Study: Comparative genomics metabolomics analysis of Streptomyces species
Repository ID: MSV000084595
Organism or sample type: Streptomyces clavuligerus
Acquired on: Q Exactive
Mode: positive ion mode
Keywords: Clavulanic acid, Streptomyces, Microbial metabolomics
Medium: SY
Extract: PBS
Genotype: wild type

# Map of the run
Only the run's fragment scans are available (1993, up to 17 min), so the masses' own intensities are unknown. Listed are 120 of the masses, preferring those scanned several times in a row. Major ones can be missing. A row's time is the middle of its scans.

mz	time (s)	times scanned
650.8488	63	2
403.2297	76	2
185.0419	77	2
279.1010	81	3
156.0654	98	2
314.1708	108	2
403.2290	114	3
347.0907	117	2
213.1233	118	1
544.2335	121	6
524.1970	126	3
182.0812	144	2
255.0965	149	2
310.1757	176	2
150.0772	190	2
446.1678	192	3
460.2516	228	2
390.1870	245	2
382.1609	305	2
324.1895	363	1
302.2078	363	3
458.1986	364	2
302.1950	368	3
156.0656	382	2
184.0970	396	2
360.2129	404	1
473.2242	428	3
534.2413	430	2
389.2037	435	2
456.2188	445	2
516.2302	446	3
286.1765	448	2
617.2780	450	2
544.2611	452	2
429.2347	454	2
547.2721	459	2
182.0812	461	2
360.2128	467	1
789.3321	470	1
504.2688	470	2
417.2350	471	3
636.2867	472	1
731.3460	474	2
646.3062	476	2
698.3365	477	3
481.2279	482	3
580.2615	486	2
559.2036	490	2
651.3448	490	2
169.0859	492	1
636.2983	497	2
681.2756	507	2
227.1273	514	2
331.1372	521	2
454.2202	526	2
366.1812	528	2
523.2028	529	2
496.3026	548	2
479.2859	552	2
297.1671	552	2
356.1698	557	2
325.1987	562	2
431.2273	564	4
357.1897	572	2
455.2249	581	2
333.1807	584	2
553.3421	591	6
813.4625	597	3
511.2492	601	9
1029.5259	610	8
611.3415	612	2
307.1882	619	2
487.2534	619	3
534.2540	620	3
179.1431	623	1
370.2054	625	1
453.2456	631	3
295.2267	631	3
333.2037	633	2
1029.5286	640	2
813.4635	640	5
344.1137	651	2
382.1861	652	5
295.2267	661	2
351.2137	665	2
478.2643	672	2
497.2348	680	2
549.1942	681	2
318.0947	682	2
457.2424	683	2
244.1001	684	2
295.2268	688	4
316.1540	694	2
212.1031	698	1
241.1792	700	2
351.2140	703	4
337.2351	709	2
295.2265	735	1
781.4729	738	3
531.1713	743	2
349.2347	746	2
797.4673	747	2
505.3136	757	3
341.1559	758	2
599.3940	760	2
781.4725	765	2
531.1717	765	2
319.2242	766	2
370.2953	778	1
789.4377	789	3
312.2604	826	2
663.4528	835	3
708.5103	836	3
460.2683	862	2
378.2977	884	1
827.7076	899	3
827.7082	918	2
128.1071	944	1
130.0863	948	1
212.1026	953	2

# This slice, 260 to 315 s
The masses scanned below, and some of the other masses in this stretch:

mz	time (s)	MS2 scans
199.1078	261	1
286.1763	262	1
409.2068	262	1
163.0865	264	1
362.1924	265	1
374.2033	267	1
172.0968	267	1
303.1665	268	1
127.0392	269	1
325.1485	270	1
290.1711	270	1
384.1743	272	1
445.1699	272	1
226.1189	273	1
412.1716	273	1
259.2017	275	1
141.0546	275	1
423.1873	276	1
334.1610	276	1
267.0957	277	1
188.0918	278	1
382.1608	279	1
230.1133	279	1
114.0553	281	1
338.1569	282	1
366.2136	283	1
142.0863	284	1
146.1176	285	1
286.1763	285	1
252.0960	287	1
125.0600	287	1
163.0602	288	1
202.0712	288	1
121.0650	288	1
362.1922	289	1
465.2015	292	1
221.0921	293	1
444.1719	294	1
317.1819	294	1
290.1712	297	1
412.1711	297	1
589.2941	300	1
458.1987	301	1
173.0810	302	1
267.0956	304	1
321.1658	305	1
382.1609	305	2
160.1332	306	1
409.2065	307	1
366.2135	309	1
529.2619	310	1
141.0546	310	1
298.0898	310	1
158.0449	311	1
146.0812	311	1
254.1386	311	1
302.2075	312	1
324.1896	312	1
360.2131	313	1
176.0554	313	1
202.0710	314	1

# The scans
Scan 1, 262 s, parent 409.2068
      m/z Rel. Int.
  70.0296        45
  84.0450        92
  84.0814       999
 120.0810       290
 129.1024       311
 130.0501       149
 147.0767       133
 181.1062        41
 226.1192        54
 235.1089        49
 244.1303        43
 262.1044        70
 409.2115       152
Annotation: Tentatively Lys-Asp-Phe, NCCCCC(N)C(=O)NC(CC(=O)O)C(=O)NC(Cc1ccccc1)C(=O)O or a related isomer (C19H28N4O6, [M+H]+). (p = 0.52).
Possible structures for C19H28N4O6 [M+H]+ (probability):
- Lys-Asp-Phe, NCCCCC(N)C(=O)NC(CC(=O)O)C(=O)NC(Cc1ccccc1)C(=O)O, p=0.30
- not listed, p=0.70
Annotated peaks:
- 409.2115 = C19H29N4O6+ (precursor)
- 262.1044 = C9H16N3O6+
- 244.1303 = C10H18N3O4+
- 235.1089 = C12H15N2O3+
- 226.1192 = C10H16N3O3+
- 147.0767 = C5H11N2O3+
- 130.0501 = C5H8NO3+
- 129.1024 = C6H13N2O+
- 120.0810 = C8H10N+
- 84.0814 = C5H10N+
- 84.0450 = C4H6NO+
- 70.0296 = C3H4NO+

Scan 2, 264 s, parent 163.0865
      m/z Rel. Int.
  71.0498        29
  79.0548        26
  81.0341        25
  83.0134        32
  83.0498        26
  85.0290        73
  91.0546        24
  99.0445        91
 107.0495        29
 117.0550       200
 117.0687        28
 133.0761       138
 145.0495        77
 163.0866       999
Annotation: Mass differences fit CH2O to 133.0761. By mass alone: 133.0761 C8H9N2+, 107.0495 C7H7O+, 91.0546 C7H7+, 83.0498 C5H7O+, 81.0341 C5H5O+, 79.0548 C6H7+, 71.0498 C4H7O+. Formula: undetermined. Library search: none.

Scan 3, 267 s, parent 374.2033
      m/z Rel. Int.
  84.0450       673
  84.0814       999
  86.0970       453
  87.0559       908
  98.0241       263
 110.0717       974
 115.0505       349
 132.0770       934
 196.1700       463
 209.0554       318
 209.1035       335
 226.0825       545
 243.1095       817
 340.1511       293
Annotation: Likely formula C15H27N5O6 ([M+H]+, ion C15H28N5O6+). (p = 0.94). Likely class: Polypeptides.
Possible structures for C15H27N5O6 [M+H]+ (probability):
- Asn-Gln-Ile, CCC(C)C(NC(=O)C(CCC(N)=O)NC(=O)C(N)CC(N)=O)C(=O)O, p=0.08
- Asn-Gln-Leu, CC(C)CC(NC(=O)C(CCC(N)=O)NC(=O)C(N)CC(N)=O)C(=O)O, p=0.07
- not listed, p=0.85
Annotated peaks:
- 243.1095 = C9H15N4O4+
- 226.0825 = C9H12N3O4+
- 209.1035 = C9H13N4O2+
- 196.1700 = C12H22NO+
- 132.0770 = C4H10N3O2+
- 115.0505 = C4H7N2O2+
- 110.0717 = C5H8N3+
- 98.0241 = C4H4NO2+
- 87.0559 = C3H7N2O+
- 86.0970 = C5H12N+
- 84.0814 = C5H10N+
- 84.0450 = C4H6NO+

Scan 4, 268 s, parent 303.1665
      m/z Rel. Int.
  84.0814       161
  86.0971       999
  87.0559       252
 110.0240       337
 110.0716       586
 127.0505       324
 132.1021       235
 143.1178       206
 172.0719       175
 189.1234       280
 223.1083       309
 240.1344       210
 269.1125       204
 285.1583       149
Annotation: Likely formula C12H22N4O5 ([M+H]+, ion C12H23N4O5+). (p = 0.96).
Possible structures for C12H22N4O5 [M+H]+ (probability):
- Asn-Gly-Ile, CCC(C)C(NC(=O)CNC(=O)C(N)CC(N)=O)C(=O)O, p=0.11
- Asn-Gly-Leu, CC(C)CC(NC(=O)CNC(=O)C(N)CC(N)=O)C(=O)O, p=0.06
- not listed, p=0.83
Annotated peaks:
- 240.1344 = C11H18N3O3+ (CH5NO2 lost)
- 223.1083 = C11H15N2O3+
- 189.1234 = C8H17N2O3+
- 172.0719 = C6H10N3O3+
- 143.1178 = C7H15N2O+
- 132.1021 = C6H14NO2+
- 127.0505 = C5H7N2O2+
- 110.0716 = C5H8N3+
- 110.0240 = C5H4NO2+
- 87.0559 = C3H7N2O+
- 86.0971 = C5H12N+
- 84.0814 = C5H10N+

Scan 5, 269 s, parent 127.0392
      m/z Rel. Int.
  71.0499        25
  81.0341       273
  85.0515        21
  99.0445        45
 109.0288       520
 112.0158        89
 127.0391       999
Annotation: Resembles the [M+H]+ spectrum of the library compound (Cc1cc(O)c(C)o1, m/z 113.0597); the precursor differs by +O -H2. So [M+H]+ of C6H6O3. Probably CH2 oxidized to a carbonyl; the site is not known. Treat the relationship as a lead only.
Annotated peaks:
- 127.0391 = C6H7O3+ (precursor)
- 109.0288 = C6H5O2+ (H2O lost)
- 99.0445 = C5H7O2+ (CO lost)
- 81.0341 = C5H5O+ (CH2O2 lost)
- 71.0499 = C4H7O+ (C2O2 lost)

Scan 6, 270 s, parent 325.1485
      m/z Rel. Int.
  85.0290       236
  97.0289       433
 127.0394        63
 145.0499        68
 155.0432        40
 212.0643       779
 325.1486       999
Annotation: Elutes with scan 4, and the two masses fit one molecule, C12H22N4O5, as [M+H]+ there and [M+Na]+ here. So this ion is probably C12H22N4NaO5+.
Annotated peaks:
- 325.1486 = C12H22N4NaO5+ (precursor)
- 212.0643 = C6H11N3NaO4+
- 155.0432 = C4H8N2NaO3+
- 145.0499 = C6H9O4+
- 127.0394 = C6H7O3+
- 97.0289 = C5H5O2+
- 85.0290 = C4H5O2+

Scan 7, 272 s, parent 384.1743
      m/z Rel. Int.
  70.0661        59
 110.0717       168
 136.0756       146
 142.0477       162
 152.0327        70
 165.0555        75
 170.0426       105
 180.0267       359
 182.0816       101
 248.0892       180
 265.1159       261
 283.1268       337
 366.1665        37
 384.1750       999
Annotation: Likely formula C15H27N3O7 ([M+Na]+, ion C15H27N3NaO7+). (p = 0.70).
Annotated peaks:
- 384.1750 = C15H27N3NaO7+ (precursor)
- 283.1268 = C11H20N2NaO5+
- 265.1159 = C11H18N2NaO4+
- 182.0816 = C9H12NO3+
- 180.0267 = C6H7NNaO4+
- 170.0426 = C5H9NNaO4+
- 165.0555 = C9H9O3+
- 152.0327 = C5H7NNaO3+
- 142.0477 = C4H9NNaO3+
- 136.0756 = C8H10NO+
- 110.0717 = C5H8N3+
- 70.0661 = C4H8N+

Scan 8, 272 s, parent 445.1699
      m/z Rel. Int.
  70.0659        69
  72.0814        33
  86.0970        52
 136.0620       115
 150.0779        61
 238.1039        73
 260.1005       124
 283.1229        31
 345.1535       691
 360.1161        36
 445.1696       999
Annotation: Likely formula C19H26N4O7 ([M+Na]+, ion C19H26N4NaO7+). This ion alone may not settle the call. (p = 0.71).
Annotated peaks:
- 445.1696 = C19H26N4NaO7+ (precursor)
- 345.1535 = C15H22N4NaO4+
- 260.1005 = C11H15N3NaO3+
- 238.1039 = C7H16N3O6+
- 86.0970 = C5H12N+
- 72.0814 = C4H10N+
- 70.0659 = C4H8N+

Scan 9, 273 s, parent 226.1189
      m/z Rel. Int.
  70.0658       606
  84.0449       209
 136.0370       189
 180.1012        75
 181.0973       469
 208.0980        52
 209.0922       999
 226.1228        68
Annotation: Composition C10H16N3O3+; not identified further. (p = 1.00). Likely class: Carboxylic acids and derivatives. May be an in-source fragment.
Annotated peaks:
- 209.0922 = C10H13N2O3+ (NH3 lost)
- 181.0973 = C9H13N2O2+ (CH3NO lost)
- 84.0449 = C4H6NO+
- 70.0658 = C4H8N+

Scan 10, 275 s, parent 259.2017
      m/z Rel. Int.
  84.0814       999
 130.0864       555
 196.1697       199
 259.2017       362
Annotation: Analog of Lys-C8:0 (CCCCCCCC(=O)NC(CCCCN)C(=O)O); mass difference -14.0157, -CH2. So [M+H]+ of C13H26N2O3. Probably one CH2 fewer (demethylated form or lower homolog); the site is not known. The formula is firmer than the structure.
Annotated peaks:
- 259.2017 = C13H27N2O3+ (precursor)
- 196.1697 = C12H22NO+ (CH5NO2 lost)
- 130.0864 = C6H12NO2+
- 84.0814 = C5H10N+

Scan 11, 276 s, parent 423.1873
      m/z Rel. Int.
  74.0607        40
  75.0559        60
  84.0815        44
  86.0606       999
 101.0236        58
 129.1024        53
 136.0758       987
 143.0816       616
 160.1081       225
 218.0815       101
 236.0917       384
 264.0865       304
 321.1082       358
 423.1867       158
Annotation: Appears at about the same time as scan 8, and together they fit one molecule, C19H26N4O7, as [M+Na]+ there and [M+H]+ here. So this ion is probably C19H27N4O7+.
Annotated peaks:
- 423.1867 = C19H27N4O7+ (precursor)
- 321.1082 = C15H17N2O6+
- 264.0865 = C13H14NO5+
- 236.0917 = C12H14NO4+
- 218.0815 = C12H12NO3+
- 160.1081 = C6H14N3O2+
- 143.0816 = C6H11N2O2+
- 136.0758 = C8H10NO+
- 129.1024 = C6H13N2O+
- 101.0236 = C4H5O3+
- 86.0606 = C4H8NO+
- 84.0815 = C5H10N+
- 75.0559 = C2H7N2O+
- 74.0607 = C3H8NO+

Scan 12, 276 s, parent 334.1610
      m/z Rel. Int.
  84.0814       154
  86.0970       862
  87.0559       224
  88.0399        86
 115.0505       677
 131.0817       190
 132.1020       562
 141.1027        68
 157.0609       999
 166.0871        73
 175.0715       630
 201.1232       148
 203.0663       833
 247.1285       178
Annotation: Likely formula C13H23N3O7 ([M+H]+, ion C13H24N3O7+). (p = 0.97).
Possible structures for C13H23N3O7 [M+H]+ (probability):
- Ser-Asp-Leu, CC(C)CC(NC(=O)C(CC(=O)O)NC(=O)C(N)CO)C(=O)O, p=0.08
- Ser-Asp-Ile, CCC(C)C(NC(=O)C(CC(=O)O)NC(=O)C(N)CO)C(=O)O, p=0.05
- not listed, p=0.87
Annotated peaks:
- 247.1285 = C10H19N2O5+ (C3H5NO2 lost)
- 203.0663 = C7H11N2O5+
- 201.1232 = C9H17N2O3+
- 175.0715 = C6H11N2O4+
- 166.0871 = C9H12NO2+
- 157.0609 = C6H9N2O3+
- 141.1027 = C7H13N2O+
- 132.1020 = C6H14NO2+
- 131.0817 = C5H11N2O2+
- 115.0505 = C4H7N2O2+
- 88.0399 = C3H6NO2+
- 87.0559 = C3H7N2O+
- 86.0970 = C5H12N+
- 84.0814 = C5H10N+

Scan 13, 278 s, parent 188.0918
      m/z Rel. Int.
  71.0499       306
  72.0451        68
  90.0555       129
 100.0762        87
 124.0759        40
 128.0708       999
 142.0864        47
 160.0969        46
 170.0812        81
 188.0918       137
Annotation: Likely formula C8H13NO4 ([M+H]+, ion C8H14NO4+). (p = 0.75).
Annotated peaks:
- 188.0918 = C8H14NO4+ (precursor)
- 170.0812 = C8H12NO3+ (H2O lost)
- 160.0969 = C7H14NO3+ (CO lost)
- 142.0864 = C7H12NO2+ (CH2O2 lost)
- 128.0708 = C6H10NO2+ (C2H4O2 lost)
- 124.0759 = C7H10NO+ (CH2O2 + H2O lost)
- 100.0762 = C5H10NO+ (C3H4O3 lost)
- 90.0555 = C3H8NO2+ (C5H6O2 lost)
- 72.0451 = C3H6NO+
- 71.0499 = C4H7O+

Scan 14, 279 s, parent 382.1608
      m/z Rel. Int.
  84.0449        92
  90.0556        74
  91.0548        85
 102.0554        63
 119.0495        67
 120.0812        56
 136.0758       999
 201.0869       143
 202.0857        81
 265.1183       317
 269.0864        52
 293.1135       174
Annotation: Tentatively Tyr-Glu-Ala, CC(NC(=O)C(CCC(=O)O)NC(=O)C(N)Cc1ccc(O)cc1)C(=O)O or a related isomer (C17H23N3O7, [M+H]+). (p = 0.52).
Annotated peaks:
- 293.1135 = C14H17N2O5+ (C3H7NO2 lost)
- 265.1183 = C13H17N2O4+
- 201.0869 = C8H13N2O4+
- 136.0758 = C8H10NO+
- 120.0812 = C8H10N+
- 119.0495 = C8H7O+
- 102.0554 = C4H8NO2+
- 91.0548 = C7H7+
- 90.0556 = C3H8NO2+
- 84.0449 = C4H6NO+

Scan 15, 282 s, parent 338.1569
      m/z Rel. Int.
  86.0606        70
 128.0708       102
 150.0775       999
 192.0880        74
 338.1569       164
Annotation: Likely formula C13H19N7O4 ([M+H]+, ion C13H20N7O4+). (p = 0.82).
Annotated peaks:
- 338.1569 = C13H20N7O4+ (precursor)
- 192.0880 = C8H10N5O+
- 150.0775 = C6H8N5+
- 128.0708 = C6H10NO2+
- 86.0606 = C4H8NO+

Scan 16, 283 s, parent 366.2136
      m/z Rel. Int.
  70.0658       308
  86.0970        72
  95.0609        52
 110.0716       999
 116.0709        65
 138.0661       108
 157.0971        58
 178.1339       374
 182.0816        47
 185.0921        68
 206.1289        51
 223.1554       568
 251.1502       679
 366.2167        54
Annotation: Likely formula C17H27N5O4 ([M+H]+, ion C17H28N5O4+). (p = 0.99). Likely class: Carboxylic acids and derivatives.
Possible structures for C17H27N5O4 [M+H]+ (probability):
- CCC(C)C(NC(=O)C(N)Cc1cnc[nH]1)C(=O)N1CCCC1C(=O)O, p=0.17
- CC(C)CC(NC(=O)C(N)Cc1cnc[nH]1)C(=O)N1CCCC1C(=O)O, p=0.16
- not listed, p=0.67
Annotated peaks:
- 366.2167 = C17H28N5O4+ (precursor)
- 251.1502 = C12H19N4O2+
- 223.1554 = C11H19N4O+
- 206.1289 = C11H16N3O+
- 185.0921 = C8H13N2O3+
- 182.0816 = C9H12NO3+
- 178.1339 = C10H16N3+
- 157.0971 = C7H13N2O2+
- 138.0661 = C6H8N3O+
- 116.0709 = C5H10NO2+
- 110.0716 = C5H8N3+
- 95.0609 = C5H7N2+
- 86.0970 = C5H12N+
- 70.0658 = C4H8N+

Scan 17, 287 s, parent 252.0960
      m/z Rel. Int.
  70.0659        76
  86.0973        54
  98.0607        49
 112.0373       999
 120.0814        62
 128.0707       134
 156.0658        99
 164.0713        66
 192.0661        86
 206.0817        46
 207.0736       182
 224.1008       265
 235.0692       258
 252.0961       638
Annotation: Mass differences fit NH3 to 235.0692, CO to 224.1008. By mass alone: 156.0658 C7H10NO3+, 128.0707 C6H10NO2+. Ranked ion formulas (unconfirmed): C9H15N3NaO4+ 0.14. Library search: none.

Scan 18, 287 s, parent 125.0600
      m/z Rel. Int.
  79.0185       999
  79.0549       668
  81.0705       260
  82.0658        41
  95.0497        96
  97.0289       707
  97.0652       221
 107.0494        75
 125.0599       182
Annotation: Composition C7H9O2+; not identified further. (p = 1.00).
Annotated peaks:
- 125.0599 = C7H9O2+ (precursor)
- 107.0494 = C7H7O+ (H2O lost)
- 97.0652 = C6H9O+ (CO lost)
- 97.0289 = C5H5O2+ (C2H4 lost)
- 95.0497 = C6H7O+ (CH2O lost)
- 81.0705 = C6H9+ (CO2 lost)
- 79.0549 = C6H7+ (CH2O2 lost)
- 79.0185 = C5H3O+ (C2H6O lost)

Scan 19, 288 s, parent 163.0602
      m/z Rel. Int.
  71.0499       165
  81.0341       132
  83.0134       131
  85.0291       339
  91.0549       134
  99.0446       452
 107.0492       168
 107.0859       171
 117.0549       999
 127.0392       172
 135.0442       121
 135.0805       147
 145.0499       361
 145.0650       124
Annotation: Composition C6H11O5+; not identified further. (p = 1.00).
Annotated peaks:
- 145.0499 = C6H9O4+ (H2O lost)
- 127.0392 = C6H7O3+ (2 H2O lost)
- 117.0549 = C5H9O3+ (CH2O2 lost)
- 99.0446 = C5H7O2+ (CH2O2 + H2O lost)
- 85.0291 = C4H5O2+ (C2H6O3 lost)
- 83.0134 = C4H3O2+
- 81.0341 = C5H5O+
- 71.0499 = C4H7O+ (C2H4O4 lost)

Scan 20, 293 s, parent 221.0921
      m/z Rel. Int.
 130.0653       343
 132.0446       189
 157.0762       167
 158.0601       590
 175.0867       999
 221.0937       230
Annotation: Likely formula C11H12N2O3 ([M+H]+, ion C11H13N2O3+). (p = 0.97). Likely class: Indoles and derivatives.
Possible structures for C11H12N2O3 [M+H]+ (probability):
- Oxindolylalanine, NC(CC1C(=O)Nc2ccccc21)C(=O)O, p=0.52
- O=C(O)C1CC2c3ccccc3NOC2N1, p=0.04
- 2-(3-amino-2-oxo-3,4-dihydro-1H-quinolin-4-yl)acetic acid, NC1C(=O)Nc2ccccc2C1CC(=O)O, p=0.04
- O=C(O)C1CC2(O)c3ccccc3NC2N1, p=0.03
- not listed, p=0.37
Annotated peaks:
- 221.0937 = C11H13N2O3+ (precursor)
- 175.0867 = C10H11N2O+ (CH2O2 lost)
- 158.0601 = C10H8NO+ (CH5NO2 lost)
- 157.0762 = C10H9N2+ (CH2O2 + H2O lost)
- 132.0446 = C8H6NO+ (C3H7NO2 lost)
- 130.0653 = C9H8N+ (C2H5NO3 lost)

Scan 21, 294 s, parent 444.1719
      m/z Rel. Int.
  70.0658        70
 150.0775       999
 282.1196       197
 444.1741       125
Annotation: Tentative composition C17H26N5O9+. (p = 0.68). Likely class: Purine nucleosides.
Annotated peaks:
- 444.1741 = C17H26N5O9+ (precursor)
- 150.0775 = C6H8N5+
- 70.0658 = C4H8N+

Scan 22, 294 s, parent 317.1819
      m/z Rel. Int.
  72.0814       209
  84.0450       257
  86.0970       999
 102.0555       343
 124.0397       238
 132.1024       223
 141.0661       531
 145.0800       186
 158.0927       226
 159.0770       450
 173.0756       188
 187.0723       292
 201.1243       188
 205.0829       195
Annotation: Likely formula C13H24N4O5 ([M+H]+, ion C13H25N4O5+). (p = 0.89).
Annotated peaks:
- 205.0829 = C7H13N2O5+
- 201.1243 = C9H17N2O3+
- 187.0723 = C7H11N2O4+
- 159.0770 = C6H11N2O3+
- 158.0927 = C6H12N3O2+
- 141.0661 = C6H9N2O2+
- 132.1024 = C6H14NO2+
- 124.0397 = C6H6NO2+
- 102.0555 = C4H8NO2+
- 86.0970 = C5H12N+
- 84.0450 = C4H6NO+
- 72.0814 = C4H10N+

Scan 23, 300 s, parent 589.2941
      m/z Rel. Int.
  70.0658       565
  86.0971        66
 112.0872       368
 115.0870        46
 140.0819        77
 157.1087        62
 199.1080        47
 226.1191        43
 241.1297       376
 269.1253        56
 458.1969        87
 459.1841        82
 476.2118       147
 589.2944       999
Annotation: Likely formula C23H40N8O10 ([M+H]+, ion C23H41N8O10+). (p = 0.99). Likely class: Polypeptides.
Annotated peaks:
- 589.2944 = C23H41N8O10+ (precursor)
- 476.2118 = C17H30N7O9+
- 459.1841 = C17H27N6O9+
- 269.1253 = C11H17N4O4+
- 241.1297 = C10H17N4O3+
- 226.1191 = C10H16N3O3+
- 199.1080 = C9H15N2O3+
- 157.1087 = C6H13N4O+
- 140.0819 = C6H10N3O+
- 115.0870 = C5H11N2O+
- 112.0872 = C5H10N3+
- 86.0971 = C5H12N+
- 70.0658 = C4H8N+

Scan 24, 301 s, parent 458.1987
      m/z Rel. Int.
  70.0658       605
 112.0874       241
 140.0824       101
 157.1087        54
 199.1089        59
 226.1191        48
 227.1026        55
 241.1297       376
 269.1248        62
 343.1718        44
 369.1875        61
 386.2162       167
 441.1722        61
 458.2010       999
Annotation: Mass differences fit NH3 to 441.1722. By mass alone: 157.1087 C6H13N4O+, 140.0824 C6H10N3O+, 112.0874 C5H10N3+. Formula: undetermined. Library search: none.

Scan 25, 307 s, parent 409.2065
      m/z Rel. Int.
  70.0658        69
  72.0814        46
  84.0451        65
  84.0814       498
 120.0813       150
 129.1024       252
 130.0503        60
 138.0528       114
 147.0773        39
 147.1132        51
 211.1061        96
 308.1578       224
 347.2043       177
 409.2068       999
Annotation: By mass alone: 147.1132 C6H15N2O2+, 130.0503 C5H8NO3+, 129.1024 C6H13N2O+, 120.0813 C8H10N+, 84.0814 C5H10N+, 72.0814 C4H10N+, 70.0658 C4H8N+. Possible markers: 120.0813 (phenylalanine immonium), 84.0814 (lysine or pipecolate immonium). Formula: undetermined. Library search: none.

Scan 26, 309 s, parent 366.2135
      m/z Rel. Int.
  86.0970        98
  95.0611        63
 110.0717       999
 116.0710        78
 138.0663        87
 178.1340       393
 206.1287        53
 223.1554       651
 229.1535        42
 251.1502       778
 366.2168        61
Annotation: Likely formula C17H27N5O4 ([M+H]+, ion C17H28N5O4+). (p = 1.00). Likely class: Carboxylic acids and derivatives.
Possible structures for C17H27N5O4 [M+H]+ (probability):
- CC(C)CC(NC(=O)C(N)Cc1cnc[nH]1)C(=O)N1CCCC1C(=O)O, p=0.44
- CCC(C)C(NC(=O)C(N)Cc1cnc[nH]1)C(=O)N1CCCC1C(=O)O, p=0.16
- not listed, p=0.40
Annotated peaks:
- 366.2168 = C17H28N5O4+ (precursor)
- 251.1502 = C12H19N4O2+
- 223.1554 = C11H19N4O+
- 206.1287 = C11H16N3O+
- 178.1340 = C10H16N3+
- 138.0663 = C6H8N3O+
- 116.0710 = C5H10NO2+
- 110.0717 = C5H8N3+
- 95.0611 = C5H7N2+
- 86.0970 = C5H12N+

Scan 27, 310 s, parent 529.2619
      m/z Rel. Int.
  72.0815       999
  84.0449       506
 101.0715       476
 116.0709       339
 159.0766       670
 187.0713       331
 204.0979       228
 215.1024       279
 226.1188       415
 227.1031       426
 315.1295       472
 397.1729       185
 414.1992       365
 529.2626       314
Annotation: By mass alone: 159.0766 C6H11N2O3+, 116.0709 C5H10NO2+, 101.0715 C4H9N2O+, 84.0449 C4H6NO+. Possible markers: 84.0449 (glutamate or glutamine fragment). Formula: undetermined. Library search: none.

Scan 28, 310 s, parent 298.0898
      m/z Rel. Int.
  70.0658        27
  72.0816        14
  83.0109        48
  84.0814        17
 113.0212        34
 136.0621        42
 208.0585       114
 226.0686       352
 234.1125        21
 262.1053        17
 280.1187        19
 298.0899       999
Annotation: Likely formula C11H17NO7 ([M+Na]+, ion C11H17NNaO7+). (p = 0.96).
Possible structures for C11H17NO7 [M+Na]+ (probability):
- CC(O)=NC1C2OCC(O2)C(O)C1OC(C)C(=O)O, p=0.48
- CC(=O)NC1C2COC(O2)C(O)C1OC(C)C(=O)O, p=0.05
- not listed, p=0.47
Annotated peaks:
- 298.0899 = C11H17NNaO7+ (precursor)
- 226.0686 = C8H13NNaO5+ (C3H4O2 lost)
- 208.0585 = C8H11NNaO4+ (C3H6O3 lost)
- 113.0212 = C3H6NaO3+
- 84.0814 = C5H10N+
- 83.0109 = C2H4NaO2+
- 72.0816 = C4H10N+
- 70.0658 = C4H8N+

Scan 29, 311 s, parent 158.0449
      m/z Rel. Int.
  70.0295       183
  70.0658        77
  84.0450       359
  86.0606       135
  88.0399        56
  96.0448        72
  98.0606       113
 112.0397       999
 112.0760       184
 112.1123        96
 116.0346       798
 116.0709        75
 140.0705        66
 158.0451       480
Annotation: Composition C6H8NO4+; not identified further. (p = 0.99).
Annotated peaks:
- 158.0451 = C6H8NO4+ (precursor)
- 116.0346 = C4H6NO3+ (C2H2O lost)
- 112.0397 = C5H6NO2+ (CH2O2 lost)
- 96.0448 = C5H6NO+ (CH2O3 lost)
- 88.0399 = C3H6NO2+ (C3H2O2 lost)
- 86.0606 = C4H8NO+ (C2O3 lost)
- 84.0450 = C4H6NO+ (C2H2O3 lost)
- 70.0658 = C4H8N+ (C2O4 lost)
- 70.0295 = C3H4NO+ (C3H4O3 lost)

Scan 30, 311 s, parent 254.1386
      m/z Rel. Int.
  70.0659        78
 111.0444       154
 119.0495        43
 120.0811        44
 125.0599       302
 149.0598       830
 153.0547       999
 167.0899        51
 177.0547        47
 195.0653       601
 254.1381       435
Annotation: Composition C13H20NO4+; not identified further. (p = 0.99).
Annotated peaks:
- 254.1381 = C13H20NO4+ (precursor)
- 195.0653 = C10H11O4+ (C3H9N lost)
- 177.0547 = C10H9O3+
- 153.0547 = C8H9O3+
- 149.0598 = C9H9O2+
- 125.0599 = C7H9O2+
- 120.0811 = C8H10N+
- 119.0495 = C8H7O+
- 111.0444 = C6H7O2+
- 70.0659 = C4H8N+

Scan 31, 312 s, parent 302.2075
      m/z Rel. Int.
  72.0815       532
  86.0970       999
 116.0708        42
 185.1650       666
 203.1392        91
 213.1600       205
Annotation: Tentatively Ile-Val-Ala, CCC(C)C(N)C(=O)NC(C(=O)NC(C)C(=O)O)C(C)C or a related isomer (C14H27N3O4, [M+H]+). (p = 0.51). Likely class: Polypeptides.
Possible structures for C14H27N3O4 [M+H]+ (probability):
- Ile-Val-Ala, CCC(C)C(N)C(=O)NC(C(=O)NC(C)C(=O)O)C(C)C, p=0.14
- Val-Ile-Ala, CCC(C)C(NC(=O)C(N)C(C)C)C(=O)NC(C)C(=O)O, p=0.04
- Leu-Val-Ala, CC(C)CC(N)C(=O)NC(C(=O)NC(C)C(=O)O)C(C)C, p=0.03
- not listed, p=0.79
Annotated peaks:
- 213.1600 = C11H21N2O2+ (C3H7NO2 lost)
- 203.1392 = C9H19N2O3+ (C5H9NO lost)
- 185.1650 = C10H21N2O+
- 116.0708 = C5H10NO2+
- 86.0970 = C5H12N+
- 72.0815 = C4H10N+

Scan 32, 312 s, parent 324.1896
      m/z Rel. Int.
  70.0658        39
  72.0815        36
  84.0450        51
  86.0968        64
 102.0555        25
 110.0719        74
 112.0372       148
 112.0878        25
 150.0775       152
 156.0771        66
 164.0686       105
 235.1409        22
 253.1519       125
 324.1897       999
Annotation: Comes out with scan 31, and together they fit one molecule, C14H27N3O4, as [M+H]+ there and [M+Na]+ here. So this ion is probably C14H27N3NaO4+.
Annotated peaks:
- 324.1897 = C14H27N3NaO4+ (precursor)
- 253.1519 = C11H22N2NaO3+ (C3H5NO lost)
- 164.0686 = C7H11NNaO2+
- 156.0771 = C6H10N3O2+
- 112.0878 = C5H10N3+
- 112.0372 = C3H7NNaO2+
- 110.0719 = C5H8N3+
- 102.0555 = C4H8NO2+
- 86.0968 = C5H12N+
- 84.0450 = C4H6NO+
- 72.0815 = C4H10N+
- 70.0658 = C4H8N+

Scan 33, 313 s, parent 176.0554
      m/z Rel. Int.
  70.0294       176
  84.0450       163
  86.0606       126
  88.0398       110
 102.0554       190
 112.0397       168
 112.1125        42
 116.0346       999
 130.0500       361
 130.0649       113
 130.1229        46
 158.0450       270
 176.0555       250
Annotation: Composition C6H10NO5+; not identified further. (p = 1.00). Likely class: Carboxylic acids and derivatives.
Annotated peaks:
- 176.0555 = C6H10NO5+ (precursor)
- 158.0450 = C6H8NO4+ (H2O lost)
- 130.0500 = C5H8NO3+ (CH2O2 lost)
- 116.0346 = C4H6NO3+ (C2H4O2 lost)
- 112.0397 = C5H6NO2+ (CH2O2 + H2O lost)
- 102.0554 = C4H8NO2+ (C2H2O3 lost)
- 88.0398 = C3H6NO2+ (C3H4O3 lost)
- 86.0606 = C4H8NO+ (C2H2O4 lost)
- 84.0450 = C4H6NO+ (C2H4O4 lost)
- 70.0294 = C3H4NO+

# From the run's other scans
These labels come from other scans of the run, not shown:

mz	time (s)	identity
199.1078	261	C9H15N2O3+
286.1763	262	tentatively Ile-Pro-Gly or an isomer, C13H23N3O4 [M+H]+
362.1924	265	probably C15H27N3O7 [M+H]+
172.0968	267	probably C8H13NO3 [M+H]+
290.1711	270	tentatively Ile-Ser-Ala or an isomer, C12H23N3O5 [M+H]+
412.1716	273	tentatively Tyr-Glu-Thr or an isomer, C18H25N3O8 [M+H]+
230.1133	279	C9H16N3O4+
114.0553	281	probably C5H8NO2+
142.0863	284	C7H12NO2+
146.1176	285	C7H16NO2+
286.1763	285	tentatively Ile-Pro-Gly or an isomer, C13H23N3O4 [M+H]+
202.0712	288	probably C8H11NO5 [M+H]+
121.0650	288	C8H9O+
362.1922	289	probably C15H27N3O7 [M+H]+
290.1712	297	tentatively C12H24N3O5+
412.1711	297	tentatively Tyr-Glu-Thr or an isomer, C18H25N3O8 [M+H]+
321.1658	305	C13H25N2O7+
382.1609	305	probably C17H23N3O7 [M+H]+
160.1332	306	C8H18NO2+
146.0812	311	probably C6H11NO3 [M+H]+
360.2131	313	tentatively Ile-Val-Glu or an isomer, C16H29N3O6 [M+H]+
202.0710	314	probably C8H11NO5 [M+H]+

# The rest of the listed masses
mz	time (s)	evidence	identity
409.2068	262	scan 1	tentatively Lys-Asp-Phe or an isomer, C19H28N4O6 [M+H]+
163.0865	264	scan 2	unlabelled
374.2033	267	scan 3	probably C15H27N5O6 [M+H]+
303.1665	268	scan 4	probably C12H22N4O5 [M+H]+
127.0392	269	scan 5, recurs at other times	probably C6H6O3 [M+H]+ (perhaps background, or a peak's tail)
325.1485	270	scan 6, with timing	probably [M+Na]+ of the molecule that gives 303.1665 (C12H22N4O5)
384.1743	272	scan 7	probably C15H27N3O7 [M+Na]+
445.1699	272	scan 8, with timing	probably [M+Na]+ of the molecule that gives 423.1873 (C19H26N4O7)
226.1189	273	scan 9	C10H16N3O3+
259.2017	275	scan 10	probably C13H26N2O3 [M+H]+
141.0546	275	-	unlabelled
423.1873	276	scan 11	probably C19H26N4O7 [M+H]+
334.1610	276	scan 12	probably C13H23N3O7 [M+H]+
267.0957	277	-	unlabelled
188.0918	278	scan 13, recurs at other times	probably C8H13NO4 [M+H]+ (perhaps background, or a peak's tail)
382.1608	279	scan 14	tentatively Tyr-Glu-Ala or an isomer, C17H23N3O7 [M+H]+
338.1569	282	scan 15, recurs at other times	probably C13H19N7O4 [M+H]+ (perhaps background, or a peak's tail)
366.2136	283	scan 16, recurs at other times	probably C17H27N5O4 [M+H]+ (perhaps background, or a peak's tail)
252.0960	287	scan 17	unlabelled
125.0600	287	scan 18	C7H9O2+
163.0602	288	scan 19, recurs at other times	C6H11O5+ (perhaps background, or a peak's tail)
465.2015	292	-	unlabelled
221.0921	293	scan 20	probably C11H12N2O3 [M+H]+
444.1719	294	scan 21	tentatively C17H26N5O9+
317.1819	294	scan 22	probably C13H24N4O5 [M+H]+
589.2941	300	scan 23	probably C23H40N8O10 [M+H]+
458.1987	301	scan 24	unlabelled
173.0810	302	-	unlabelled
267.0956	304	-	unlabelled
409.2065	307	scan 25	unlabelled
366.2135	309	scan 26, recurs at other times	probably C17H27N5O4 [M+H]+ (perhaps background, or a peak's tail)
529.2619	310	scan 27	unlabelled
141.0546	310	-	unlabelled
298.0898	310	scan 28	probably C11H17NO7 [M+Na]+
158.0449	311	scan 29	C6H8NO4+
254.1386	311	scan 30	C13H20NO4+
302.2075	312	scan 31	tentatively Ile-Val-Ala or an isomer, C14H27N3O4 [M+H]+
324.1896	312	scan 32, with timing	probably [M+Na]+ of the molecule that gives 302.2075 (tentatively Ile-Val-Ala or an isomer)
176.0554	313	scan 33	C6H10NO5+

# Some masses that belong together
- At 268 s, 2 masses probably come from one molecule, C12H22N4O5: 303.1665 [M+H]+ and 325.1485 [M+Na]+.
- At 276 s, 2 masses probably come from one molecule, C19H26N4O7: 423.1873 [M+H]+ and 445.1699 [M+Na]+.
- At 312 s, 2 masses probably come from one molecule, tentatively Ile-Val-Ala or an isomer (C14H27N3O4): 302.2075 [M+H]+ and 324.1896 [M+Na]+.